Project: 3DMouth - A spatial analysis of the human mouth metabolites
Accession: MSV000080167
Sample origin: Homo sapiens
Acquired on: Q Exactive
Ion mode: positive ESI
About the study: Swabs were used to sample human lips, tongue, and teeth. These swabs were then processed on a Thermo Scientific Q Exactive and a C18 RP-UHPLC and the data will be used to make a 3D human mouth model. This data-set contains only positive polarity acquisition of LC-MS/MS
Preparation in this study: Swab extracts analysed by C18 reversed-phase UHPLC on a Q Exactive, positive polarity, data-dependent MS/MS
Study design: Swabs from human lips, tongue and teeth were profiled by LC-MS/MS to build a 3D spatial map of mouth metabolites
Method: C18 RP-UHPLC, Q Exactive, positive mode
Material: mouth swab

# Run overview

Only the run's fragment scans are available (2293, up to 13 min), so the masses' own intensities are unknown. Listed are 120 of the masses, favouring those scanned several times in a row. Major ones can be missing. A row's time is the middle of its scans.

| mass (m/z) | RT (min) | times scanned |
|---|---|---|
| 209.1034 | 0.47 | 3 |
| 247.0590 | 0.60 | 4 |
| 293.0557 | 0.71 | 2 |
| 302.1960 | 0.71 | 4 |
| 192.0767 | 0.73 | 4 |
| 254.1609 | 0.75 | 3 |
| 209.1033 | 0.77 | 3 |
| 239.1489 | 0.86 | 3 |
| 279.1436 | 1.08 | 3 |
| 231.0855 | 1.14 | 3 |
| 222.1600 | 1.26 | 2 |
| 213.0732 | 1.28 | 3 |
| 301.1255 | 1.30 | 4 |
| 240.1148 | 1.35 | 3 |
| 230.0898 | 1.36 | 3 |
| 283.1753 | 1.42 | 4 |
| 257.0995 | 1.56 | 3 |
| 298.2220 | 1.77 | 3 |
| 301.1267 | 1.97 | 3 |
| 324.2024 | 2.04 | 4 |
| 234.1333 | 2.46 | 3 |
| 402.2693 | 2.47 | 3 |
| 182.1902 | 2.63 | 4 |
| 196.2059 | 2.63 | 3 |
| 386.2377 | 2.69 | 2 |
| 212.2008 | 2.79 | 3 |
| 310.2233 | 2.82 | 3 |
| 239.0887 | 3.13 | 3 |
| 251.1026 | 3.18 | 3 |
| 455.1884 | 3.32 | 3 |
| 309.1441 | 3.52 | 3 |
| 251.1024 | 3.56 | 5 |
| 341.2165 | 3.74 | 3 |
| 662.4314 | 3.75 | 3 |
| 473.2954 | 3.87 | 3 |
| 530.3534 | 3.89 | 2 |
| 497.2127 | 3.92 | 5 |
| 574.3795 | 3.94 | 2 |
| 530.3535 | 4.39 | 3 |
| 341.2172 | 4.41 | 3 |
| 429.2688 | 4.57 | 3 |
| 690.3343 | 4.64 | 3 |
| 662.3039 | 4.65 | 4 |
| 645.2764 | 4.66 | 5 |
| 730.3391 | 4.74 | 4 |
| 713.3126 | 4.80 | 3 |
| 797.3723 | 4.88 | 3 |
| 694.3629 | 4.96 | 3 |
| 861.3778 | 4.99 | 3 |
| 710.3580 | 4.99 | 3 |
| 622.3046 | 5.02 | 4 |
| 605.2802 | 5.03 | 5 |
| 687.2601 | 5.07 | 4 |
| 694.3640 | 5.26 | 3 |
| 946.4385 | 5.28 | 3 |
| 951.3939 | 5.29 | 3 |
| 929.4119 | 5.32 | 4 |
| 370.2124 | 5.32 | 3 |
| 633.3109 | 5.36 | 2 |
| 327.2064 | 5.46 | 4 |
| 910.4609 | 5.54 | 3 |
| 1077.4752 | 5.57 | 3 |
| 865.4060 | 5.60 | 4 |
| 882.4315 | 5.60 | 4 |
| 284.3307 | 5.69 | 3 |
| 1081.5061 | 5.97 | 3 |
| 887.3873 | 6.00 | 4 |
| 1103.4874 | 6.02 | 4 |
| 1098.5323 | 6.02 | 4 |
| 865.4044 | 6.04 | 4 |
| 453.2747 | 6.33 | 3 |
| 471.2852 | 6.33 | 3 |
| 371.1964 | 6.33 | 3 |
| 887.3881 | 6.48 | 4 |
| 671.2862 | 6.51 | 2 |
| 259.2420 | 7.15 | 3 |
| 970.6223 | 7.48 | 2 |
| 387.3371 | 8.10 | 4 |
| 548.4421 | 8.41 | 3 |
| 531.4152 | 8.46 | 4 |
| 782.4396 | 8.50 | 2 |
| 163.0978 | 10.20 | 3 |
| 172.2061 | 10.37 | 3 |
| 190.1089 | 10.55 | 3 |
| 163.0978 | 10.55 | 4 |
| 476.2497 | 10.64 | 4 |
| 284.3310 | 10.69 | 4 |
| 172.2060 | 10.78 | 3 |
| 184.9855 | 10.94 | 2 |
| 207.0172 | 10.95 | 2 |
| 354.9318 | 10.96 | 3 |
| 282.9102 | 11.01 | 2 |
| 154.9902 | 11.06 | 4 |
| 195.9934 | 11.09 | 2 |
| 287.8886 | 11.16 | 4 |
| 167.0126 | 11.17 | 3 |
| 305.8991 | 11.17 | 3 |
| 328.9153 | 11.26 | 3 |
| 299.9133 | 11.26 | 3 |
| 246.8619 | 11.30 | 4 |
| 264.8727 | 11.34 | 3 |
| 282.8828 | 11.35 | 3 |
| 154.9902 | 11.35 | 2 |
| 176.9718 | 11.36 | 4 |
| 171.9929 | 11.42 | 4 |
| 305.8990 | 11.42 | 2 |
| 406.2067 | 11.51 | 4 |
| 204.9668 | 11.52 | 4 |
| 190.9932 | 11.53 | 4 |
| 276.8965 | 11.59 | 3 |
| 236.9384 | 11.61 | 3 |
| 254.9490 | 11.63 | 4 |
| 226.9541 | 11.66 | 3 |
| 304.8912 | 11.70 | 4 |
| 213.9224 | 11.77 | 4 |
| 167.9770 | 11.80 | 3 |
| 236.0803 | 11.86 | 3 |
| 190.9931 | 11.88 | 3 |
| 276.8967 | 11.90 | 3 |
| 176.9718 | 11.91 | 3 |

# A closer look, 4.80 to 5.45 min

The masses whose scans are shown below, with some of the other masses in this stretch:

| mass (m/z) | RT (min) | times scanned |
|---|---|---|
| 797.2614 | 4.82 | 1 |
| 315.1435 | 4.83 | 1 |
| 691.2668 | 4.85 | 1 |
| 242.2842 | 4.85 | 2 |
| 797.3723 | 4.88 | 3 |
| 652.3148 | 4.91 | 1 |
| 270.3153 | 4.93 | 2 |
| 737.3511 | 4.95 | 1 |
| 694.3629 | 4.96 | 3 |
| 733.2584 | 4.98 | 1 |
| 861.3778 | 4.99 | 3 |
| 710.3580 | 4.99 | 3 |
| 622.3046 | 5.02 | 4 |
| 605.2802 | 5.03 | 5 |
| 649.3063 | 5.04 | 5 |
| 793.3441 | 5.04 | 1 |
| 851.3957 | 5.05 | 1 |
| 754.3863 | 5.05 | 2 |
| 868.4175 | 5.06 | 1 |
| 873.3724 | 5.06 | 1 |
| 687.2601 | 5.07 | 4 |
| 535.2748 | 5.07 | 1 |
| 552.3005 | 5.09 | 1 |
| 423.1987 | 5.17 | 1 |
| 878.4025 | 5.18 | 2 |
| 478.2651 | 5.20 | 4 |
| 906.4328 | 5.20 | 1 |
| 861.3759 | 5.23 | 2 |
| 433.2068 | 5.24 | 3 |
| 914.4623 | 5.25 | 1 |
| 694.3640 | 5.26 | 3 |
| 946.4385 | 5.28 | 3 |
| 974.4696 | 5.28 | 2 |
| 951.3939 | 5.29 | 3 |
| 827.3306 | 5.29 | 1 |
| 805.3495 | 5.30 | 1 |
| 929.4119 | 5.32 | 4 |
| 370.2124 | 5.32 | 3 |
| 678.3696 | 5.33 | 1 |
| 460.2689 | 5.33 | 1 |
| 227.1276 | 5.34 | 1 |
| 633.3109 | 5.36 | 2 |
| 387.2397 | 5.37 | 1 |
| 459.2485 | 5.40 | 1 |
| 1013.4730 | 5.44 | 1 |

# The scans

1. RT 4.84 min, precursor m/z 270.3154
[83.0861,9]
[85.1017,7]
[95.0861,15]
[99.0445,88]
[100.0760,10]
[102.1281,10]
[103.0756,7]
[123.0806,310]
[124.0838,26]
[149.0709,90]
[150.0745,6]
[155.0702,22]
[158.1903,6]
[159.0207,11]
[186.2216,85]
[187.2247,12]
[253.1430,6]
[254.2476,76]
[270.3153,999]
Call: Ion formula probably C18H40N+.

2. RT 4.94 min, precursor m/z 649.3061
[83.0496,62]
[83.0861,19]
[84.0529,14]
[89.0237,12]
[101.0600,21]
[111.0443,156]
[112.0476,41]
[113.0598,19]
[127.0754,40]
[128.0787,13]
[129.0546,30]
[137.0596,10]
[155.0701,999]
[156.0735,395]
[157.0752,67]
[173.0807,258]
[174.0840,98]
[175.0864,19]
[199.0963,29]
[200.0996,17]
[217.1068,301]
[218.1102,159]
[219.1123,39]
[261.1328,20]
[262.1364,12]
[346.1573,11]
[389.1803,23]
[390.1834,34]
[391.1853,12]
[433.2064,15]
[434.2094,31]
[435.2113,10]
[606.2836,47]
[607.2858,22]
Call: Ion formula probably C30H49O15+. (p = 0.66).
Peak formulas, by exact mass:
- m/z 217.1068 C10H17O5+
- m/z 173.0807 C8H13O4+
- m/z 127.0754 C7H11O2+
- m/z 111.0443 C6H7O2+
- m/z 83.0496 C5H7O+
Possible structures for C30H48O15 [M+H]+ (probability):
- O=C1CCCCC(=O)OCCOCCOC(=O)CCCCC(=O)OCCOCCOC(=O)CCCCC(=O)OCCOCCO1 (in silico): 22%
- other: 78%

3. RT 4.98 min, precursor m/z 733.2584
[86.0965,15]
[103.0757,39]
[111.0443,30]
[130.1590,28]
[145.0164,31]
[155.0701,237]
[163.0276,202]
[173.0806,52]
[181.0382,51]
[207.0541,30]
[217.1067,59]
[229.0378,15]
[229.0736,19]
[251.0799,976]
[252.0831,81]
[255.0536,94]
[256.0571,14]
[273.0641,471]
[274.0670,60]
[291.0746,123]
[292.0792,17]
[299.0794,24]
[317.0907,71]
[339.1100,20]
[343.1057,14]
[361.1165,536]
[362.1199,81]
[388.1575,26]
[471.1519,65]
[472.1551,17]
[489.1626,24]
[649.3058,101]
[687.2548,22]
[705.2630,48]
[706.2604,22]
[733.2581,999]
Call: Ranked ion formulas (unconfirmed): C38H41N2O13+ 0.10. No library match.

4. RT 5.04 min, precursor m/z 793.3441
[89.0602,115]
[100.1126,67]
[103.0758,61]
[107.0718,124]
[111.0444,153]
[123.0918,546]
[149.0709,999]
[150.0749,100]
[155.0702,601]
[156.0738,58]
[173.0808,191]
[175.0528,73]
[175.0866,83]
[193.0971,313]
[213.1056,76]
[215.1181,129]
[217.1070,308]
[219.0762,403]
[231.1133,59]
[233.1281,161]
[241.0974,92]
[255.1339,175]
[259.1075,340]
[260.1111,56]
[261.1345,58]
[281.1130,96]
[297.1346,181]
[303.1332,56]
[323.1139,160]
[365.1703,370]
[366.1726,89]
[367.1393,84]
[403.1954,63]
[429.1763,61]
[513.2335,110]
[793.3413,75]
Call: Small ions: 100.1126 C6H14N+, 89.0602 C4H9O2+. No formula scored well. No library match.

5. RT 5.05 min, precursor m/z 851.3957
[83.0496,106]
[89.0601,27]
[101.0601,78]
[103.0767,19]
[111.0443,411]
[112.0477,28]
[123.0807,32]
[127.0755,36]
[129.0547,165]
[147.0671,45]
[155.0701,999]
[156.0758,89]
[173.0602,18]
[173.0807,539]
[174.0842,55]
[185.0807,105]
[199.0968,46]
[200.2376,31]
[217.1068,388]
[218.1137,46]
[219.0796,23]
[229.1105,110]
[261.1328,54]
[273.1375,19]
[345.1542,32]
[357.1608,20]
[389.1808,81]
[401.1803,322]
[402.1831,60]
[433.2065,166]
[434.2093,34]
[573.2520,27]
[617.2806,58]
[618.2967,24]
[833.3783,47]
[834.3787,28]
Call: Ion formula probably C39H63O20+. (p = 0.69).
Peak formulas, by exact mass:
- m/z 833.3783 C39H61O19+ (loss of H2O)
- m/z 617.2806 C29H45O14+
- m/z 433.2065 C20H33O10+
- m/z 401.1803 C19H29O9+
- m/z 389.1808 C18H29O9+
- m/z 261.1328 C12H21O6+
- m/z 217.1068 C10H17O5+
- m/z 199.0968 C10H15O4+
- m/z 185.0807 C9H13O4+
- m/z 173.0807 C8H13O4+
- m/z 147.0671 C6H11O4+
- m/z 129.0547 C6H9O3+
- m/z 111.0443 C6H7O2+
- m/z 101.0601 C5H9O2+
- m/z 83.0496 C5H7O+

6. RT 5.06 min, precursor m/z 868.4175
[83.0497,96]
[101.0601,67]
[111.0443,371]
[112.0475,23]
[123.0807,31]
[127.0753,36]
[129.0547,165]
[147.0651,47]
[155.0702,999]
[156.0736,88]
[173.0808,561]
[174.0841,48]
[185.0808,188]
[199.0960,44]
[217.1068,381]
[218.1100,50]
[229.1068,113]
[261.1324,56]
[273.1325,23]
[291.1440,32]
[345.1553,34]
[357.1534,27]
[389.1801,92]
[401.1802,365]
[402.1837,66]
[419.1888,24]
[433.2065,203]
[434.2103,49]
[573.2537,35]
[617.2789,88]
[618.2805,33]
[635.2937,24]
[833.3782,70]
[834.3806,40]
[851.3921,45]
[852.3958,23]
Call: Ion formula probably C39H66NO20+. (p = 0.85).
Peak formulas, by exact mass:
- m/z 851.3921 C39H63O20+ (loss of NH3)
- m/z 834.3806 C38H60NO19+
- m/z 833.3782 C39H61O19+ (loss of H2O + NH3)
- m/z 617.2789 C29H45O14+
- m/z 433.2065 C20H33O10+
- m/z 401.1802 C19H29O9+
- m/z 389.1801 C18H29O9+
- m/z 261.1324 C12H21O6+
- m/z 229.1068 C11H17O5+
- m/z 217.1068 C10H17O5+
- m/z 199.0960 C10H15O4+
- m/z 185.0808 C9H13O4+
- m/z 173.0808 C8H13O4+
- m/z 147.0651 C6H11O4+
- m/z 129.0547 C6H9O3+
- m/z 111.0443 C6H7O2+
- m/z 101.0601 C5H9O2+
- m/z 83.0497 C5H7O+

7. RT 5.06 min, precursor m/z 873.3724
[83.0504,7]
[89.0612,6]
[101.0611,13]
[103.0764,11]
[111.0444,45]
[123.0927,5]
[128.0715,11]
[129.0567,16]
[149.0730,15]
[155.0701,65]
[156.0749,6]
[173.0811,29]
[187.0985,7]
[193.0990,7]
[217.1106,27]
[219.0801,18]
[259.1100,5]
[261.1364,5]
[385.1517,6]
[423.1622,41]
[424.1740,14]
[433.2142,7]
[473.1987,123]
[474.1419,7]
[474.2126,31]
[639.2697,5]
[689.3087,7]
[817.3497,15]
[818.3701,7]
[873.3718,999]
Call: Ion formula probably C39H62NaO20+. Another ion of the same compound would help confirm this. (p = 0.83).
Peak formulas, by exact mass:
- m/z 873.3718 C39H62NaO20+ precursor
- m/z 261.1364 C12H21O6+
- m/z 187.0985 C9H15O4+
- m/z 173.0811 C8H13O4+
- m/z 111.0444 C6H7O2+
- m/z 103.0764 C5H11O2+
- m/z 101.0611 C5H9O2+
- m/z 89.0612 C4H9O2+
- m/z 83.0504 C5H7O+

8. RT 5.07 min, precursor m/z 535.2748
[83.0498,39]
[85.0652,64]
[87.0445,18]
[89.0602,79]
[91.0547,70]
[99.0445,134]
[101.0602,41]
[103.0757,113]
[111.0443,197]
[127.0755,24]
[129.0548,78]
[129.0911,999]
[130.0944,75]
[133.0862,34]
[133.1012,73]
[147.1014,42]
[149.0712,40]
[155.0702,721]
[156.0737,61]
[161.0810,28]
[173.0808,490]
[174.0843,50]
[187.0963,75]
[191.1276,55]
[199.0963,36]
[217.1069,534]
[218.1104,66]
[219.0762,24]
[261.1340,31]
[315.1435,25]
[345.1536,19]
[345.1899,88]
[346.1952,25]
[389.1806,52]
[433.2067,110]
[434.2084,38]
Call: Small ions: 91.0547 C7H7+, 89.0602 C4H9O2+. Ranked ion formulas (unconfirmed): C25H43O12+ 0.21. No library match.

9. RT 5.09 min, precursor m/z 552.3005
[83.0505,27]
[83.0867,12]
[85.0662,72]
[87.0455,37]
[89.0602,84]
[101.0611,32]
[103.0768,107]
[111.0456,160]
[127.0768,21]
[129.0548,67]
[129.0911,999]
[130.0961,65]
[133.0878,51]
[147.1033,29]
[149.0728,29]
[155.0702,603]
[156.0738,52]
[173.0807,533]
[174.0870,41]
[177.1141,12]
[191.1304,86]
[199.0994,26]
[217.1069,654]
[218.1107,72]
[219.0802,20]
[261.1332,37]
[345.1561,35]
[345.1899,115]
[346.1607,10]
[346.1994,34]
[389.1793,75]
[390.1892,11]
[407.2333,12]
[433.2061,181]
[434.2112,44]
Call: Ion formula probably C25H46NO12+. (p = 0.66).
Peak formulas, by exact mass:
- m/z 433.2061 C20H33O10+ (loss of C5H13NO2)
- m/z 389.1793 C18H29O9+ (loss of C7H17NO3)
- m/z 345.1899 C17H29O7+
- m/z 217.1069 C10H17O5+
- m/z 173.0807 C8H13O4+
- m/z 129.0911 C7H13O2+
- m/z 129.0548 C6H9O3+
- m/z 111.0456 C6H7O2+
- m/z 103.0768 C5H11O2+
- m/z 89.0602 C4H9O2+
- m/z 85.0662 C5H9O+

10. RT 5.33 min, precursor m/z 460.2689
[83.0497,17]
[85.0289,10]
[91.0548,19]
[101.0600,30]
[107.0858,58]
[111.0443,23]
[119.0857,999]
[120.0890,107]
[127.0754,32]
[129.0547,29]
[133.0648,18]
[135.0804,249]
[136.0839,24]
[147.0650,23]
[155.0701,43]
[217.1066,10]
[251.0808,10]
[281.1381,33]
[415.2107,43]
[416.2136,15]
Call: Ion formula probably C26H38NO6+. A better scan would help confirm this. (p = 0.80).
Peak formulas, by exact mass:
- m/z 415.2107 C24H31O6+ (loss of C2H7N)
- m/z 135.0804 C9H11O+
- m/z 119.0857 C9H11+
- m/z 107.0858 C8H11+

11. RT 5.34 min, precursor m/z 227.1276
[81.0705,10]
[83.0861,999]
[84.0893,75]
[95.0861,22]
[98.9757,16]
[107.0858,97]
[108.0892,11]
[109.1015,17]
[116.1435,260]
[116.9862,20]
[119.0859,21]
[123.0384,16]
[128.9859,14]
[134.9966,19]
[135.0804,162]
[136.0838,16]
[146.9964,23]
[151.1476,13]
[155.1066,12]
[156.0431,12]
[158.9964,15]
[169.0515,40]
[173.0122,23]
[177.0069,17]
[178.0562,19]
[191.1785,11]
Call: Tentatively 1,6-Bis(acryloyloxy)hexane, C=CC(=O)OCCCCCCOC(=O)C=C (C12H18O4, [M+H]+). (p = 0.60).
Peak formulas, by exact mass:
- m/z 135.0804 C9H11O+ (loss of C3H8O3)
- m/z 107.0858 C8H11+ (loss of C4H8O4)
- m/z 83.0861 C6H11+ (loss of C6H8O4)
Possible structures for C12H18O4 [M+H]+ (probability):
- 1,6-Bis(acryloyloxy)hexane, C=CC(=O)OCCCCCCOC(=O)C=C: 60%
- other: 40%

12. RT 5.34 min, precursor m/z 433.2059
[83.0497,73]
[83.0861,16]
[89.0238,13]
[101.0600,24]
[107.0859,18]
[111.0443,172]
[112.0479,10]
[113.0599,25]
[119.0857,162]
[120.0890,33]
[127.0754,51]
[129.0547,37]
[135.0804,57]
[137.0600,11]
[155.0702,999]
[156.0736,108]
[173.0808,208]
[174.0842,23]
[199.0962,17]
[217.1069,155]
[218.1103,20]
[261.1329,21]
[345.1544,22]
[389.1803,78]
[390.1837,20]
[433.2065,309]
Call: Tentatively 1,4,7,14,17,20-hexaoxacyclohexacosane-8,13,21,26-tetrone, O=C1CCCCC(=O)OCCOCCOC(=O)CCCCC(=O)OCCOCCO1 (C20H32O10, [M+H]+). (p = 0.66).
Peak formulas, by exact mass:
- m/z 433.2065 C20H33O10+ precursor
- m/z 389.1803 C18H29O9+ (loss of C2H4O)
- m/z 217.1069 C10H17O5+
- m/z 173.0808 C8H13O4+
- m/z 135.0804 C9H11O+
- m/z 127.0754 C7H11O2+
- m/z 119.0857 C9H11+
- m/z 111.0443 C6H7O2+
- m/z 83.0497 C5H7O+
Possible structures for C20H32O10 [M+H]+ (probability):
- 1,4,7,14,17,20-hexaoxacyclohexacosane-8,13,21,26-tetrone, O=C1CCCCC(=O)OCCOCCOC(=O)CCCCC(=O)OCCOCCO1: 66%
- other: 34%

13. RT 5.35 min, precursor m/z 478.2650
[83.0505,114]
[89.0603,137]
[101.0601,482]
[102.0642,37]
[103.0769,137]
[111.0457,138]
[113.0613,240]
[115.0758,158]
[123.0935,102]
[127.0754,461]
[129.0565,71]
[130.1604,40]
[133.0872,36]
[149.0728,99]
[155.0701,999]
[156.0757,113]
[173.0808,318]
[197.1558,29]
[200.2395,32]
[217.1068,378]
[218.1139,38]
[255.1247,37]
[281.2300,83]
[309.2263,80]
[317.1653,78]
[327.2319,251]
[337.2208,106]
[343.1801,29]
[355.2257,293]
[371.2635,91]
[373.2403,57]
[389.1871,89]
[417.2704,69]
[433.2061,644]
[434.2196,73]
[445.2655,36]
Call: Precursor loses C2H7N to 433.2061. Small ions: 123.0935 C7H11N2+, 113.0613 C6H9O2+, 111.0457 C6H7O2+, 103.0769 C5H11O2+, 89.0603 C4H9O2+, 83.0505 C5H7O+. No formula scored well. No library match.

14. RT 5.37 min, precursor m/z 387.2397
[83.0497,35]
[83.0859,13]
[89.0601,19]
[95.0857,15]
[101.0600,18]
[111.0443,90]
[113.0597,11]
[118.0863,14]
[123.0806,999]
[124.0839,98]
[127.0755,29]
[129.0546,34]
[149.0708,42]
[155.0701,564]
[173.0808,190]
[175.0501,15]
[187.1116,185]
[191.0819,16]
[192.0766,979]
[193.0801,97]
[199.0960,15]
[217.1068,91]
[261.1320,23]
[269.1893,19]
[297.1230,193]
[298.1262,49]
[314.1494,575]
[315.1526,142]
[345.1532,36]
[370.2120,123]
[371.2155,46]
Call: Ion formula probably C21H31N4O3+. (p = 0.75).
Peak formulas, by exact mass:
- m/z 370.2120 C21H28N3O3+ (loss of NH3)
- m/z 314.1494 C17H20N3O3+ (loss of C4H11N)
- m/z 217.1068 C11H13N4O+ (loss of C10H18O2)
- m/z 192.0766 C9H10N3O2+ (loss of C12H21NO)
- m/z 187.1116 C13H15O+
- m/z 173.0808 C9H9N4+
- m/z 149.0708 C8H9N2O+
- m/z 123.0806 C8H11O+
- m/z 111.0443 C6H7O2+

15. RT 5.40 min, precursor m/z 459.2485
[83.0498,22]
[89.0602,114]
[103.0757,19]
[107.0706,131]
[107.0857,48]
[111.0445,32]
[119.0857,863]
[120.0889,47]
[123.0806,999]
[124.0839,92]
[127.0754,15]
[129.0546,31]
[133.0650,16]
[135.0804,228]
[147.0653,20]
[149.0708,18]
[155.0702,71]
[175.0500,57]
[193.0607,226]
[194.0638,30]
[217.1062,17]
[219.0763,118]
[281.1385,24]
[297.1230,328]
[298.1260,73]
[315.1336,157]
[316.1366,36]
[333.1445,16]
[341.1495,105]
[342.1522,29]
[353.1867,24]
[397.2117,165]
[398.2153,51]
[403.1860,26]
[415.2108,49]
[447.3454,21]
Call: Likely formula C25H34N2O6 ([M+H]+, ion C25H35N2O6+). (p = 0.88).
Peak formulas, by exact mass:
- m/z 415.2108 C24H31O6+ (loss of CH4N2)
- m/z 397.2117 C23H29N2O4+ (loss of C2H6O2)
- m/z 341.1495 C19H21N2O4+ (loss of C6H14O2)
- m/z 315.1336 C17H19N2O4+ (loss of C8H16O2)
- m/z 297.1230 C17H17N2O3+ (loss of C8H18O3)
- m/z 219.0763 C11H11N2O3+
- m/z 193.0607 C9H9N2O3+
- m/z 175.0500 C9H7N2O2+
- m/z 135.0804 C9H11O+
- m/z 123.0806 C8H11O+
- m/z 119.0857 C9H11+
- m/z 107.0857 C8H11+
- m/z 107.0706 C4H11O3+

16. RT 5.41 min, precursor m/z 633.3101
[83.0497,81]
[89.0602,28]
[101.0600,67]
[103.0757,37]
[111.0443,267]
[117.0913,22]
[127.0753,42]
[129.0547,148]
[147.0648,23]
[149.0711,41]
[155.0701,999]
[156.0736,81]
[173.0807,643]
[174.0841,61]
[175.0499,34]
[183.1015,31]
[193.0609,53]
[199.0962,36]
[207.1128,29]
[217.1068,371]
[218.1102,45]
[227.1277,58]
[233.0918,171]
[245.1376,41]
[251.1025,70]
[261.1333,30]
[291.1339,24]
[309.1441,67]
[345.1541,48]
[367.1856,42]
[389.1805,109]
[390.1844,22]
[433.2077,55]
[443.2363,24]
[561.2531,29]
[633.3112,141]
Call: Ion formula probably C30H49O14+. (p = 0.69).
Peak formulas, by exact mass:
- m/z 633.3112 C30H49O14+ precursor
- m/z 433.2077 C20H33O10+
- m/z 389.1805 C18H29O9+
- m/z 345.1541 C16H25O8+
- m/z 245.1376 C12H21O5+
- m/z 227.1277 C12H19O4+
- m/z 217.1068 C10H17O5+
- m/z 173.0807 C8H13O4+
- m/z 129.0547 C6H9O3+
- m/z 127.0753 C7H11O2+
- m/z 111.0443 C6H7O2+
- m/z 101.0600 C5H9O2+
- m/z 83.0497 C5H7O+

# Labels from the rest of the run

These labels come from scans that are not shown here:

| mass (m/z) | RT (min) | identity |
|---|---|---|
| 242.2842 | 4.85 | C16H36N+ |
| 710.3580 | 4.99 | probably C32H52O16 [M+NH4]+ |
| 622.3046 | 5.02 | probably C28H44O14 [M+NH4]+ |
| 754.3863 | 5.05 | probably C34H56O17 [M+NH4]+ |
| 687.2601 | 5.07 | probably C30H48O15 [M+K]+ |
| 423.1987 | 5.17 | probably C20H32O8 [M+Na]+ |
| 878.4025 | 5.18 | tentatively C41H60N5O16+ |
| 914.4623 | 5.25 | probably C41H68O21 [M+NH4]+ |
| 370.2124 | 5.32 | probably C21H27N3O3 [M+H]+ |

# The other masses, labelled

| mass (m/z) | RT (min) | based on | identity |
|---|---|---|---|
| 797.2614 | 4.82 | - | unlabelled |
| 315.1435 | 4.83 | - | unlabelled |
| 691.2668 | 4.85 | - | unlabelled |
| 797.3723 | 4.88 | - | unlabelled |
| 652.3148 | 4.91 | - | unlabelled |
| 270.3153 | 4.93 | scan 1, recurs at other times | tentatively C18H40N+ (perhaps background, or a peak's tail) |
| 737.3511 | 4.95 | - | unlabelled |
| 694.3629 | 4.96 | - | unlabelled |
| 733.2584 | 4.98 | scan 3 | unlabelled |
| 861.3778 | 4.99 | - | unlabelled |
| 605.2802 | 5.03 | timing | probably [M+H]+ of the molecule that gives 622.3046 (C28H44O14) |
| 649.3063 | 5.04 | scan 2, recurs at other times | tentatively C30H49O15+ (perhaps background, or a peak's tail) |
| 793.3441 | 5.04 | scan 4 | unlabelled |
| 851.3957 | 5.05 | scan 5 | tentatively C39H63O20+ |
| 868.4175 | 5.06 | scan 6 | tentatively C39H66NO20+ |
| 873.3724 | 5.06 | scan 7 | tentatively C39H62NaO20+ |
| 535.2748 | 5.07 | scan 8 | unlabelled |
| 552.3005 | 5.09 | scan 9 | tentatively C25H46NO12+ |
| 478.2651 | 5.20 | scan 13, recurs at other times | unlabelled (perhaps background, or a peak's tail) |
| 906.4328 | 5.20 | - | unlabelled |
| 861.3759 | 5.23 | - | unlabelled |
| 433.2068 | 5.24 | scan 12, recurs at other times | tentatively 1,4,7,14,17,20-hexaoxacyclohexacosane-8,13,21,26-tetrone, C20H32O10 [M+H]+, usually a lab contaminant (perhaps background, or a peak's tail) |
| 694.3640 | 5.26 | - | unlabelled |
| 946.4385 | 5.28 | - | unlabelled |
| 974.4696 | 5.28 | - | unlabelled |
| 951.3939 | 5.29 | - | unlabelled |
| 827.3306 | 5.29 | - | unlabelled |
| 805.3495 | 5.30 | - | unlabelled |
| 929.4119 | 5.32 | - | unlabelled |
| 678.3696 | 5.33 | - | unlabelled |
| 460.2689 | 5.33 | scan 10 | tentatively C26H38NO6+ |
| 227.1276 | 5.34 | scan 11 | tentatively 1,6-Bis(acryloyloxy)hexane, C12H18O4 [M+H]+, usually a lab contaminant |
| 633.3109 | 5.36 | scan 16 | tentatively C30H49O14+ |
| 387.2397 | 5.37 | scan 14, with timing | probably [M+NH4]+ of the molecule that gives 370.2124 (C21H27N3O3) |
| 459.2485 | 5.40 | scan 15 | probably C25H34N2O6 [M+H]+ |
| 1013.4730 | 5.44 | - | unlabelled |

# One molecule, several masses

- At 5.02 min, 2 masses probably come from one molecule, C28H44O14: 622.3046 [M+NH4]+ and 605.2802 [M+H]+.
- At 5.32 min, 2 masses probably come from one molecule, C21H27N3O3: 370.2124 [M+H]+ and 387.2397 [M+NH4]+.